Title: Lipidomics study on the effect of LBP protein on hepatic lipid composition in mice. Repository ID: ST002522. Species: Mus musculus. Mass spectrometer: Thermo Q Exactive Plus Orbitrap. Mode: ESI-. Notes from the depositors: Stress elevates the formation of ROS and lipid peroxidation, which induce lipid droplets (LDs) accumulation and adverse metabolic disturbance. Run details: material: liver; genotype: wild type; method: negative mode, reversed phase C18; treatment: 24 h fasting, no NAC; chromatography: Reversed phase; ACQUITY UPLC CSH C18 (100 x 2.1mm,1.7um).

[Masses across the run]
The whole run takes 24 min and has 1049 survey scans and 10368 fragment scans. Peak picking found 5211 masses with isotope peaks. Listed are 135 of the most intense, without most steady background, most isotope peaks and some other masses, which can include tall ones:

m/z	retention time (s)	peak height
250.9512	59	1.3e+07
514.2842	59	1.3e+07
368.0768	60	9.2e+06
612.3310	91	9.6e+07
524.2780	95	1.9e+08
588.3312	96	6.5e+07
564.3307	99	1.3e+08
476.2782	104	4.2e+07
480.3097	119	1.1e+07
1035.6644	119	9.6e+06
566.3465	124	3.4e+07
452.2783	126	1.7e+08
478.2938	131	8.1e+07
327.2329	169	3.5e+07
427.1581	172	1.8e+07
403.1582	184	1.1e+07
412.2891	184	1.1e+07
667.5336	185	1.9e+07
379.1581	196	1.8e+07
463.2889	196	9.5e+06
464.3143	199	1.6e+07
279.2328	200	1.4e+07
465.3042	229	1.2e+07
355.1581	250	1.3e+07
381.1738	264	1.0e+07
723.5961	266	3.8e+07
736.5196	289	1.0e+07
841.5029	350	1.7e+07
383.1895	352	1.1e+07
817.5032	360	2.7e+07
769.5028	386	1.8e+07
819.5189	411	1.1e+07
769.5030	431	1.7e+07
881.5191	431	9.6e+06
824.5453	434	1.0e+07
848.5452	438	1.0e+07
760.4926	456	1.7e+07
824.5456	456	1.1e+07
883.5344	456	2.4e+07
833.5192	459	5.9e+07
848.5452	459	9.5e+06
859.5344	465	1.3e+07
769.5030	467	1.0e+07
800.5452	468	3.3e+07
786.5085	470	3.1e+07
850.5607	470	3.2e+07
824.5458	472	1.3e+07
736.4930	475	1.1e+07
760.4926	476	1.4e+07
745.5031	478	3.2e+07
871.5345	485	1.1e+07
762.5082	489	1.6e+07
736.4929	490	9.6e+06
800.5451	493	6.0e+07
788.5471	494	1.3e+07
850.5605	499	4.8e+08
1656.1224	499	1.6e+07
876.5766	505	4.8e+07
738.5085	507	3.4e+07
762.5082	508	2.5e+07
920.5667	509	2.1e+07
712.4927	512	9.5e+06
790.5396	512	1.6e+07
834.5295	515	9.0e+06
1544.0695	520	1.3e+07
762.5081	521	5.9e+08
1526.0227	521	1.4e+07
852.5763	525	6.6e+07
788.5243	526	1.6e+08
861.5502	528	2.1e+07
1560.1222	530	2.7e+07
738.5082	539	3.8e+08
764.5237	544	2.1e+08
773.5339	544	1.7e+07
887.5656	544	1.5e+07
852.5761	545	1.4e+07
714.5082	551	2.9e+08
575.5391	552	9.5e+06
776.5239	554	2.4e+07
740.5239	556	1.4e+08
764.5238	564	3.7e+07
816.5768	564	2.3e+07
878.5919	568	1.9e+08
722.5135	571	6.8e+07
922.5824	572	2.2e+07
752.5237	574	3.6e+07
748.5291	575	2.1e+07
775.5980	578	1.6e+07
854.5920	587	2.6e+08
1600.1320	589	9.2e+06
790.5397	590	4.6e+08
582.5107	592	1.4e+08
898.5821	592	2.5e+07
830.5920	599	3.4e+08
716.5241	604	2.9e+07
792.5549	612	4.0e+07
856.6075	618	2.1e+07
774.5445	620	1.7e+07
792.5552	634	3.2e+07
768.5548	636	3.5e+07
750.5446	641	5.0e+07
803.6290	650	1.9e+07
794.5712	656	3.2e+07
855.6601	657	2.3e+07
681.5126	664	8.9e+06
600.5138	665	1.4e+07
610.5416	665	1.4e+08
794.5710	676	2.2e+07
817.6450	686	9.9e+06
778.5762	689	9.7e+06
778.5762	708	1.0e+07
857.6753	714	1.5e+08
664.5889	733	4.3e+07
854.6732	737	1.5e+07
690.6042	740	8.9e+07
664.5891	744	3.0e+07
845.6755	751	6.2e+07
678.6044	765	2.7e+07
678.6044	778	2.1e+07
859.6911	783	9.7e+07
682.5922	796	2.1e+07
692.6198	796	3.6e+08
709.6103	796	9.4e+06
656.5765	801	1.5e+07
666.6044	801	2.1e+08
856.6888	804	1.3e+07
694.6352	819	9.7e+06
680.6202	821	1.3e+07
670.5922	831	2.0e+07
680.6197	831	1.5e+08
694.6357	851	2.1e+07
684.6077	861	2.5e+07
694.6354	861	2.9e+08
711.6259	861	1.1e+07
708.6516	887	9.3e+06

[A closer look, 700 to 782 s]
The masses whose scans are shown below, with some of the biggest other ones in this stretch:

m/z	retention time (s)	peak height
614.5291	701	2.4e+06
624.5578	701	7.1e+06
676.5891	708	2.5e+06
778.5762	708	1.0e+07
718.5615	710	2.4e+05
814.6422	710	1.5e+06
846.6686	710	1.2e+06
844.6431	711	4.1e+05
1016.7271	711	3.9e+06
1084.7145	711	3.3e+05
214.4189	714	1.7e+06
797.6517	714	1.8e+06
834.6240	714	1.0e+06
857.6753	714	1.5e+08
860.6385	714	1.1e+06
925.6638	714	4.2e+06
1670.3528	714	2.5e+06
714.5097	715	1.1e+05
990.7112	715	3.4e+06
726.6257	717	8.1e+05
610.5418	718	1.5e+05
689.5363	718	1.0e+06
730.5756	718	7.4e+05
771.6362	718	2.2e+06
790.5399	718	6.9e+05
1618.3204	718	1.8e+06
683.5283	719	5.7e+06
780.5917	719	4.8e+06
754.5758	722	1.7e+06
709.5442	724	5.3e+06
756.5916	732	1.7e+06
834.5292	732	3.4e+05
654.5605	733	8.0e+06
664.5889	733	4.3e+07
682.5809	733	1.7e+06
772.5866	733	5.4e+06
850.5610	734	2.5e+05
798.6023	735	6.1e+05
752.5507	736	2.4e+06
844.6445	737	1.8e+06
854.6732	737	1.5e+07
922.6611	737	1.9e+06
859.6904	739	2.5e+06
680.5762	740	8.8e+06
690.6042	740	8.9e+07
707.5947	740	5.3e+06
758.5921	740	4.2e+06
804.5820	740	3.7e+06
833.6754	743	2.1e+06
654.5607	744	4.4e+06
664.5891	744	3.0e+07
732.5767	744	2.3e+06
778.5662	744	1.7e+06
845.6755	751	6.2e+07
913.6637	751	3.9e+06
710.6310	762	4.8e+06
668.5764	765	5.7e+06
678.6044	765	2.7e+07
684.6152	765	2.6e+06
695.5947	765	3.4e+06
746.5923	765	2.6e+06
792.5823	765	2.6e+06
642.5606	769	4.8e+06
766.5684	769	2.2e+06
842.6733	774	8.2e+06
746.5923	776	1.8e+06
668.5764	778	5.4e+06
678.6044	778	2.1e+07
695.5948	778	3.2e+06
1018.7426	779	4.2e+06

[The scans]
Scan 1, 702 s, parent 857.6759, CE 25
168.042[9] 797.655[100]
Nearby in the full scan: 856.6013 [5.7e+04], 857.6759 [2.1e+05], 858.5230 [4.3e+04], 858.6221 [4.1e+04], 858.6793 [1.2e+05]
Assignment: Lipid SM 42:2;O2 (C47H93N2O6P, [M+HCOO]-); chains and positions are not fixed. (p = 1.00).
Peak assignments: 168.042: C4H11NO4P-; 797.655: C46H90N2O6P-

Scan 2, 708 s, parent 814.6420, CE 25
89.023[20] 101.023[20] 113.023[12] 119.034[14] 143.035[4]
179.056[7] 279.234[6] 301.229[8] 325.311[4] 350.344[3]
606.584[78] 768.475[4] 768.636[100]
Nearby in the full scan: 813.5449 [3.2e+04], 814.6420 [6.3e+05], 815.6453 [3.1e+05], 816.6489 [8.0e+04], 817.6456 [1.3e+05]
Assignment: Ion formula C46H88NO10-; adduct and structure open. (p = 1.00).
Peak assignments: 143.035: C6H7O4-; 179.056: C6H11O6-; 279.234: C18H31O2-; 606.584: C39H76NO3-; 768.636: C45H86NO8-

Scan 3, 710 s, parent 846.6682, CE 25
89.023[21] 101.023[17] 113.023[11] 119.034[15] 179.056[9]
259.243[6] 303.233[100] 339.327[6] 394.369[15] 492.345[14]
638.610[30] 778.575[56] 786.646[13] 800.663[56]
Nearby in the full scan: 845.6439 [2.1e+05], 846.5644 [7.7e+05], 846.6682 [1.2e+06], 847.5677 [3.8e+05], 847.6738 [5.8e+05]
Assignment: Ion formula C47H92NO11-; adduct and structure open. (p = 0.98). Likely class: Fatty Acyls.
Peak assignments: 113.023: C5H5O3-; 119.034: C4H7O4-; 179.056: C6H11O6-; 259.243: C19H31-; 303.233: C20H31O2-; 339.327: C22H43O2-; 394.369: C25H48NO2-; 638.610: C40H80NO4-; 786.646: C45H88NO9-; 800.663: C46H90NO9-

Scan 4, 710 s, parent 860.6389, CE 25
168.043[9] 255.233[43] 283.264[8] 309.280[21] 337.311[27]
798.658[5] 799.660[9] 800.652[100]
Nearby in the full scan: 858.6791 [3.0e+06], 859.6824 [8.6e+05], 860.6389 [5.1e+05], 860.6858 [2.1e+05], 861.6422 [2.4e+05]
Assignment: Best ion formula, uncertain: C47H91NO10P-. (p = 0.79).
Peak assignments: 168.043: C4H11NO4P-; 255.233: C16H31O2-; 283.264: C18H35O2-; 309.280: C20H37O2-; 337.311: C22H41O2-

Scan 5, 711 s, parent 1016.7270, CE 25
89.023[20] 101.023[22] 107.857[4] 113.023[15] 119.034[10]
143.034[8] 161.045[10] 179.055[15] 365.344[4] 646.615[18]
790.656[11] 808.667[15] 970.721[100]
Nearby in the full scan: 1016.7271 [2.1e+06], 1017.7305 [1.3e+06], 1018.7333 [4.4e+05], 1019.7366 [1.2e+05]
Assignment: Ion formula C55H102NO15-; adduct and structure open. (p = 0.98). Likely class: Sphingolipids.
Peak assignments: 101.023: C4H5O3-; 113.023: C5H5O3-; 119.034: C4H7O4-; 143.034: C6H7O4-; 161.045: C6H9O5-; 179.055: C6H11O6-; 646.615: C42H80NO3-; 790.656: C48H88NO7-; 808.667: C48H90NO8-; 970.721: C54H100NO13-

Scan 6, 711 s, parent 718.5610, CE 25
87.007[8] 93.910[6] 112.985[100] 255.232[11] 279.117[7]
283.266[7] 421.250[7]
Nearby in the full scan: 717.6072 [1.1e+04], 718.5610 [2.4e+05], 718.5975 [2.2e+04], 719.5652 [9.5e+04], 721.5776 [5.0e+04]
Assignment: Best ion formula, uncertain: C41H77NNaO7-. Another ion of the same compound would help confirm this. (p = 0.51).
Peak assignments: 112.985: C2H2NaO4-; 255.232: C16H31O2-

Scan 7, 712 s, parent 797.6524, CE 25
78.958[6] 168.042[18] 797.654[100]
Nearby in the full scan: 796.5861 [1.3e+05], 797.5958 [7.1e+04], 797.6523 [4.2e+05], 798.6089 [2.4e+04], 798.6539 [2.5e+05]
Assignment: Elutes with scan 1, which has this ion among its fragments, so it may be a piece broken off in the ion source. Going by this scan only: Probably SM 41:2;O2, C46H91N2O6P, as [M-H]-. (p = 0.88).
Peak assignments: 168.042: C4H11NO4P-; 797.654: C46H90N2O6P- precursor

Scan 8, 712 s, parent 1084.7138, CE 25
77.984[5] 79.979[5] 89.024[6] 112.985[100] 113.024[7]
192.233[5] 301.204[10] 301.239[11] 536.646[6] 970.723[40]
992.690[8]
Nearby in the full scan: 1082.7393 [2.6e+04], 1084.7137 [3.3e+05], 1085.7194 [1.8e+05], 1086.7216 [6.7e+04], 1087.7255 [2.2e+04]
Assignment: Best ion formula, uncertain: C56H103NNaO17-. Another ion of the same compound would help confirm this. (p = 0.78).
Peak assignments: 89.024: C3H5O3-; 112.985: C2H2NaO4-; 113.024: C5H5O3-; 301.204: C19H27NO2-•; 992.690: C52H98NO16-

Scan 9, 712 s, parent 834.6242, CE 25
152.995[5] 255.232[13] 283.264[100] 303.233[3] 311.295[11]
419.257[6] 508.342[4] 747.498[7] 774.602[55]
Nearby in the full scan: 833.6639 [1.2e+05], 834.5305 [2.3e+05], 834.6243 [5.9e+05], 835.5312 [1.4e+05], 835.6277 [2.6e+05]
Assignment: [M+HCOO]- of PC 18:0_18:0, C44H88NO8P (rule-based lipid annotation).
Peak assignments: 152.995: C3H6O5P-; 255.232: C16H31O2-; 283.264: C18H35O2-; 311.295: C20H39O2-; 419.257: C21H40O6P-; 774.602: C43H85NO8P-

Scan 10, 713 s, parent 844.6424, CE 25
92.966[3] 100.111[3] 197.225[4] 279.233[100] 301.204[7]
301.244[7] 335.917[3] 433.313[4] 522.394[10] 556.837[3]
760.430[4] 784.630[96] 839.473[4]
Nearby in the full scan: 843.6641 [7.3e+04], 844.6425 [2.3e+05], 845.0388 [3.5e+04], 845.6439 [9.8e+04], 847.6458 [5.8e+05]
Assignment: Likely formula C46H90NO7P ([M+HCOO]-, ion C47H91NO9P-). (p = 0.79).
Peak assignments: 279.233: C18H31O2-; 522.394: C27H57NO6P-

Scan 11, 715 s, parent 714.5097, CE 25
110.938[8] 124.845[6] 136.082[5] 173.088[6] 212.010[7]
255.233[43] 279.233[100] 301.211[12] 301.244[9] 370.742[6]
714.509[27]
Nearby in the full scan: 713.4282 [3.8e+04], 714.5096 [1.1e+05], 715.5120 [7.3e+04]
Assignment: Likely formula C39H74NO8P ([M-H]-, ion C39H73NO8P-). (p = 0.97). Likely class: Glycerophospholipids.
Peak assignments: 255.233: C16H31O2-; 279.233: C18H31O2-; 714.509: C39H73NO8P- precursor

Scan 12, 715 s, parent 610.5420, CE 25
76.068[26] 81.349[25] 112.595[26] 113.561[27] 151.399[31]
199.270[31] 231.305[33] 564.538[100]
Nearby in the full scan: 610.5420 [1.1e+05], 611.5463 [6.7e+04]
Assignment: Ion formula C37H72NO5-; adduct and structure open. This scan alone may not settle the call. Much of the strong signal is not assigned to this ion.

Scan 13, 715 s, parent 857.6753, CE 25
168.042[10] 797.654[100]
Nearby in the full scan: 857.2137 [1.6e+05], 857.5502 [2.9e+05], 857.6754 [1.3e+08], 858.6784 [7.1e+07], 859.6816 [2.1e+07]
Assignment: Lipid SM 42:2;O2 (C47H93N2O6P, [M+HCOO]-); chains and positions are not fixed. (p = 1.00).
Peak assignments: 168.042: C4H11NO4P-; 797.654: C46H90N2O6P-

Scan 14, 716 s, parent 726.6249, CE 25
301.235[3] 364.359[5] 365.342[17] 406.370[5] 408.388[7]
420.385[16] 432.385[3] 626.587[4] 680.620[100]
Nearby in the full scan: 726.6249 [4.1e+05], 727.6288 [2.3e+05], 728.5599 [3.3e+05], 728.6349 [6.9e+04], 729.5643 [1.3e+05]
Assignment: Ion formula C43H84NO7-; adduct and structure open. (p = 1.00). Likely class: Sphingolipids.
Peak assignments: 364.359: C24H46NO-; 365.342: C24H45O2-; 406.370: C26H48NO2-; 420.385: C27H50NO2-; 680.620: C42H82NO5-

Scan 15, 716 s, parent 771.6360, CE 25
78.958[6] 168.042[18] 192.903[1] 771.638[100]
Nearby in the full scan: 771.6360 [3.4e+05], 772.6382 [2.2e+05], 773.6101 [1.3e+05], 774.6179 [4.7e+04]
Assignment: Probably SM 39:1;O2, C44H89N2O6P, as [M-H]-. (p = 0.72).
Peak assignments: 168.042: C4H11NO4P-; 771.638: C44H88N2O6P- precursor

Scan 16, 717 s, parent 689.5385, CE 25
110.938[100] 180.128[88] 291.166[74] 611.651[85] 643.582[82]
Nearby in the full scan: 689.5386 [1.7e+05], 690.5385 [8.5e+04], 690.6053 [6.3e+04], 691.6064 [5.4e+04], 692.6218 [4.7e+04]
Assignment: Reads as inorganic or metal-containing ion. (p = 0.65)

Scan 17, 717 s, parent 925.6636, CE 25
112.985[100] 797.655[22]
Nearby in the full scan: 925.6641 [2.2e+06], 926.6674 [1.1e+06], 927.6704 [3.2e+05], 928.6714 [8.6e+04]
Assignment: This mass peaks at the same time as that of scan 1, and together they fit one molecule, C47H93N2O6P, as [M+HCOO]- there and [M+HCOO+HCOONa]- here. So this ion is probably C49H95N2NaO10P-.
Peak assignments: 112.985: C2H2NaO4-; 797.655: C46H90N2O6P-

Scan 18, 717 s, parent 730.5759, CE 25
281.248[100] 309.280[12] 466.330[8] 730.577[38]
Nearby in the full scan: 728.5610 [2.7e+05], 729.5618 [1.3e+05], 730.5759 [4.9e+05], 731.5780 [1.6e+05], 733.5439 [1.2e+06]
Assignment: Likely formula C41H82NO7P ([M-H]-, ion C41H81NO7P-). (p = 0.98). Likely class: Glycerophospholipids.
Peak assignments: 281.248: C18H33O2-; 309.280: C20H37O2-; 466.330: C23H49NO6P-; 730.577: C41H81NO7P- precursor

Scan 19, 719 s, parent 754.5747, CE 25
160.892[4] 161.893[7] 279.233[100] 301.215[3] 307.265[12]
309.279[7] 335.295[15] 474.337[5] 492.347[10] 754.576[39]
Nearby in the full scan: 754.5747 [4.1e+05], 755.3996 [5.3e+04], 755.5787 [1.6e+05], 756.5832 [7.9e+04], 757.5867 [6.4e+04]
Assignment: Probably PE O-38:3, C43H82NO7P, as [M-H]-. This scan alone may not settle the call. (p = 0.78).
Peak assignments: 279.233: C18H31O2-; 307.265: C20H35O2-; 309.279: C20H37O2-; 335.295: C22H39O2-; 492.347: C25H51NO6P-; 754.576: C43H81NO7P- precursor

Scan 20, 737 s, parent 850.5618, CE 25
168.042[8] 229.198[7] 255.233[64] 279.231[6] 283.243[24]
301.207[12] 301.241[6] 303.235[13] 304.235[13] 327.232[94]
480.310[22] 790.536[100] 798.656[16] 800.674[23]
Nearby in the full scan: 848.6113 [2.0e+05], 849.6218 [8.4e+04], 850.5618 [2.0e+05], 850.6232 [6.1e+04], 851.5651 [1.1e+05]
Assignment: PC 16:0_22:6, C46H80NO8P, [M+HCOO]-; phosphatidylcholine by its class-specific fragments.
Peak assignments: 168.042: C4H11NO4P-; 255.233: C16H31O2-; 283.243: C21H31-; 327.232: C22H31O2-

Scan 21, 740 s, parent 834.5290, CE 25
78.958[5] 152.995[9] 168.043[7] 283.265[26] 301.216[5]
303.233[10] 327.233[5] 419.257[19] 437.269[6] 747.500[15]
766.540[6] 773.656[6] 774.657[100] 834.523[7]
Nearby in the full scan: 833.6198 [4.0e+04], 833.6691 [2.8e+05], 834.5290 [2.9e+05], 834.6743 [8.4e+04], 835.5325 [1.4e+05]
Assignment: phosphatidylserine; PS 18:0_22:6; C46H78NO10P; [M-H]-.
Peak assignments: 152.995: C3H6O5P-; 168.043: C4H11NO4P-; 283.265: C18H35O2-; 301.216: C20H29O2-; 303.233: C20H31O2-; 327.233: C22H31O2-; 419.257: C21H40O6P-; 437.269: C28H37O4-; 834.523: C46H77NO10P- precursor

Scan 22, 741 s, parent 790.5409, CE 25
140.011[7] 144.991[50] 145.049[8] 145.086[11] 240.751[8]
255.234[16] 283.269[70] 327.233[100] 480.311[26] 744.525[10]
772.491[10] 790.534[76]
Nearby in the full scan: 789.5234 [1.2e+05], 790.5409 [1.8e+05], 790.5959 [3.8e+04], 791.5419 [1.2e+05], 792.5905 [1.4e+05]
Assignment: Lipid PE 40:6 (C45H78NO8P, [M-H]-); chains and positions are not fixed. (p = 0.94).
Peak assignments: 140.011: C2H7NO4P-; 144.991: CH6O6P-; 145.086: C7H13O3-; 327.233: C22H31O2-; 480.311: C30H42NO4-; 790.534: C45H77NO8P- precursor

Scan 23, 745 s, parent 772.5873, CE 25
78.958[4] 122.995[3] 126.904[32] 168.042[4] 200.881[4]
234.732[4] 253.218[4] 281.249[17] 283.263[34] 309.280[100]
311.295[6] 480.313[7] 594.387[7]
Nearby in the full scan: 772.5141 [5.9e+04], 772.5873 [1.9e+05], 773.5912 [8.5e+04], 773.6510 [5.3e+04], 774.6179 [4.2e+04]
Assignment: Ion formula C43H83NO8P-; adduct and structure open. (p = 1.00). Likely class: Glycerophospholipids.
Peak assignments: 168.042: C4H11NO4P-; 281.249: C18H33O2-; 283.263: C18H35O2-; 309.280: C20H37O2-; 311.295: C20H39O2-

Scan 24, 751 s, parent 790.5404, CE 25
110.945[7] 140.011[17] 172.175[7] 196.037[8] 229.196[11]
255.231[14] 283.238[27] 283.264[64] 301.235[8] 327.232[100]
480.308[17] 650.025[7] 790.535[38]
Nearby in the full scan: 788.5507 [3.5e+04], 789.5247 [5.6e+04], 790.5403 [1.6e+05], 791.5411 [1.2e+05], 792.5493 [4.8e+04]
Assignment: phosphatidylethanolamine; PE 18:0_22:6; C45H78NO8P; [M-H]-. Double-bond positions are not determined.
Peak assignments: 140.011: C2H7NO4P-; 196.037: C5H11NO5P-; 229.196: C17H25-; 283.264: C18H35O2-; 327.232: C22H31O2-; 480.308: C23H47NO7P-; 790.535: C45H77NO8P- precursor

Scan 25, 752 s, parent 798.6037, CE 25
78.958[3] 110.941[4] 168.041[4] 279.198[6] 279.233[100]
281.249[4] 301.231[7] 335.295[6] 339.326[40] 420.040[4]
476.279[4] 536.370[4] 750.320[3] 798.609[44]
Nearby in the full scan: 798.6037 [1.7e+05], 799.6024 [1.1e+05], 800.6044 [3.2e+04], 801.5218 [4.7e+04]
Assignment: Likely formula C45H86NO8P ([M-H]-, ion C45H85NO8P-). (p = 0.96). Likely class: Glycerophospholipids.
Peak assignments: 279.233: C18H31O2-; 335.295: C22H39O2-; 339.326: C22H43O2-; 798.609: C45H85NO8P- precursor

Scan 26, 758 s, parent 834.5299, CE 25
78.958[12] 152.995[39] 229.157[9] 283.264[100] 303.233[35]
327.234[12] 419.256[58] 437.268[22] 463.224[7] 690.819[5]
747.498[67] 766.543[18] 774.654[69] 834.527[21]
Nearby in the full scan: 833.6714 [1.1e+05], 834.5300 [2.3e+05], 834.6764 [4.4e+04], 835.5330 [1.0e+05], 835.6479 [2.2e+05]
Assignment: [M-H]- of PS 18:0_22:6, C46H78NO10P (rule-based lipid annotation).
Peak assignments: 78.958: O3P-; 152.995: C3H6O5P-; 283.264: C18H35O2-; 303.233: C20H31O2-; 419.256: C21H40O6P-; 437.268: C21H42O7P-; 463.224: C25H36O6P-; 747.498: C43H72O8P-; 834.527: C46H77NO10P- precursor

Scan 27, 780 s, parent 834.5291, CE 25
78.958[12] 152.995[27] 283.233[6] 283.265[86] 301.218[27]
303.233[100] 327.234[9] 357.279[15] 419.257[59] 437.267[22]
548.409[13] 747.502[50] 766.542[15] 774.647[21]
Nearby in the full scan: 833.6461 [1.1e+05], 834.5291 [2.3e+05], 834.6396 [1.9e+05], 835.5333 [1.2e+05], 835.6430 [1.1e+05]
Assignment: Ion formula C46H77NO10P-; adduct and structure open. (p = 1.00). Likely class: Glycerophospholipids.
Peak assignments: 152.995: C3H6O5P-; 283.265: C18H35O2-; 303.233: C20H31O2-; 357.279: C24H37O2-; 419.257: C21H40O6P-; 437.267: C21H42O7P-; 548.409: C29H59NO6P-

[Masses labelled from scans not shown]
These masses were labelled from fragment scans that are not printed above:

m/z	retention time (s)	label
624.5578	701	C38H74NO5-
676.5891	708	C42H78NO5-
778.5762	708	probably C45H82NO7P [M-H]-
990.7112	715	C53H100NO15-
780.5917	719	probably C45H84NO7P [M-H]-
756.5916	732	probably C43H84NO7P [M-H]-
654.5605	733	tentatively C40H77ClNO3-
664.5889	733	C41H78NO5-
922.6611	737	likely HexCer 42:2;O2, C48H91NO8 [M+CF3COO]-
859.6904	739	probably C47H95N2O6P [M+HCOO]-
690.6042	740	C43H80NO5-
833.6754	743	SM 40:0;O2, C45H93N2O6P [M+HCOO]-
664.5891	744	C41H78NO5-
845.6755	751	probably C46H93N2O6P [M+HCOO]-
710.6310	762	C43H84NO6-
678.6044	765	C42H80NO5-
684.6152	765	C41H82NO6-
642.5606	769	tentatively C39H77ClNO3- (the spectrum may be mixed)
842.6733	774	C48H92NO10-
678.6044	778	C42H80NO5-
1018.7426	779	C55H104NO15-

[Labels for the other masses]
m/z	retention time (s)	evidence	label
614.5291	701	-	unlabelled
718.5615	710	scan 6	tentatively C41H77NNaO7-
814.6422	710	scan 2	C46H88NO10-
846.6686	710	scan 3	C47H92NO11-
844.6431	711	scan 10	probably C46H90NO7P [M+HCOO]-
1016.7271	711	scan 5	C55H102NO15-
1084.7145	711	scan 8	tentatively C56H103NNaO17-
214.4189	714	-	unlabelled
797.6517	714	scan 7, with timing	likely SM 41:2;O2, C46H91N2O6P [M-H]-, though it may just be an in-source fragment of the molecule that gives 857.6753 (SM 42:2;O2)
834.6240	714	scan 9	PC 18:0_18:0, C44H88NO8P [M+HCOO]-
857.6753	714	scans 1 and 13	SM 42:2;O2, C47H93N2O6P [M+HCOO]-
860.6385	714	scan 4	tentatively C47H91NO10P-
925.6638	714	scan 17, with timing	probably [M+HCOO+HCOONa]- of the molecule that gives 857.6753 (SM 42:2;O2)
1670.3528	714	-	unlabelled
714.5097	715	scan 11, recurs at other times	probably C39H74NO8P [M-H]- (perhaps background, or a peak's tail)
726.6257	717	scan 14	C43H84NO7-
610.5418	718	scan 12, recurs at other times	probably C37H72NO5- (the spectrum may be mixed) (perhaps background, or a peak's tail)
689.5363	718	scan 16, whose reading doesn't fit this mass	unlabelled
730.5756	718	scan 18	probably C41H82NO7P [M-H]-
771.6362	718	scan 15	likely SM 39:1;O2, C44H89N2O6P [M-H]-
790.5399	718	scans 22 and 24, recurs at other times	PE 40:6, C45H78NO8P [M-H]- (perhaps background, or a peak's tail)
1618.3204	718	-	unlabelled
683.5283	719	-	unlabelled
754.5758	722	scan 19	likely PE O-38:3, C43H82NO7P [M-H]-
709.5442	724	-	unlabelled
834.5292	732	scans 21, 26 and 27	PS 18:0_22:6, C46H78NO10P [M-H]-
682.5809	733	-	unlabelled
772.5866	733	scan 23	C43H83NO8P-
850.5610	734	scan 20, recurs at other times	PC 16:0_22:6, C46H80NO8P [M+HCOO]- (perhaps background, or a peak's tail)
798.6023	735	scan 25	probably C45H86NO8P [M-H]-
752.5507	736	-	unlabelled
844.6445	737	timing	probably [M+Cl]- of the molecule that gives 922.6611 (likely HexCer 42:2;O2)
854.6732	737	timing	probably [M+HCOO]- of the molecule that gives 922.6611 (likely HexCer 42:2;O2)
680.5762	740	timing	probably [M+Cl]- of the molecule that gives 690.6042 (C42H79NO3)
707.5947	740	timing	probably [M+NO3]- of the molecule that gives 690.6042 (C42H79NO3)
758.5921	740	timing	probably [M+HCOO+HCOONa]- of the molecule that gives 690.6042 (C42H79NO3)
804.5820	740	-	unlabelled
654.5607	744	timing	probably [M+Cl]- of the molecule that gives 664.5891 (C40H77NO3)
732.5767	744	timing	probably [M+HCOO+HCOONa]- of the molecule that gives 664.5891 (C40H77NO3)
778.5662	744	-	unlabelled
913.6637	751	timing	probably [M+HCOO+HCOONa]- of the molecule that gives 845.6755 (C46H93N2O6P)
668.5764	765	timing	probably [M+Cl]- of the molecule that gives 678.6044 (C41H79NO3)
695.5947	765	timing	probably [M+NO3]- of the molecule that gives 678.6044 (C41H79NO3)
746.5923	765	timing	probably [M+HCOO+HCOONa]- of the molecule that gives 678.6044 (C41H79NO3)
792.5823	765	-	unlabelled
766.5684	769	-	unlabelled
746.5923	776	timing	probably [M+HCOO+HCOONa]- of the molecule that gives 678.6044 (C41H79NO3)
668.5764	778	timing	probably [M+Cl]- of the molecule that gives 678.6044 (C41H79NO3)
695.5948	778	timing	probably [M+NO3]- of the molecule that gives 678.6044 (C41H79NO3)

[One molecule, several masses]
- At 714 s, 2 masses probably come from one molecule, SM 42:2;O2 (C47H93N2O6P): 857.6753 [M+HCOO]- and 925.6638 [M+HCOO+HCOONa]-.
- At 737 s, 3 masses probably come from one molecule, likely HexCer 42:2;O2 (C48H91NO8): 922.6611 [M+CF3COO]-, 854.6732 [M+HCOO]- and 844.6445 [M+Cl]-.
- At 740 s, 4 masses probably come from one molecule, C42H79NO3: 690.6042 [M+HCOO]-, 680.5762 [M+Cl]-, 707.5947 [M+NO3]- and 758.5921 [M+HCOO+HCOONa]-.
- At 744 s, 3 masses probably come from one molecule, C40H77NO3: 664.5891 [M+HCOO]-, 654.5607 [M+Cl]- and 732.5767 [M+HCOO+HCOONa]-.
- At 751 s, 2 masses probably come from one molecule, C46H93N2O6P: 845.6755 [M+HCOO]- and 913.6637 [M+HCOO+HCOONa]-.
- At 765 s, 4 masses probably come from one molecule, C41H79NO3: 678.6044 [M+HCOO]-, 668.5764 [M+Cl]-, 695.5947 [M+NO3]- and 746.5923 [M+HCOO+HCOONa]-.
- At 778 s, 4 masses probably come from one molecule, C41H79NO3: 678.6044 [M+HCOO]-, 668.5764 [M+Cl]-, 695.5948 [M+NO3]- and 746.5923 [M+HCOO+HCOONa]-.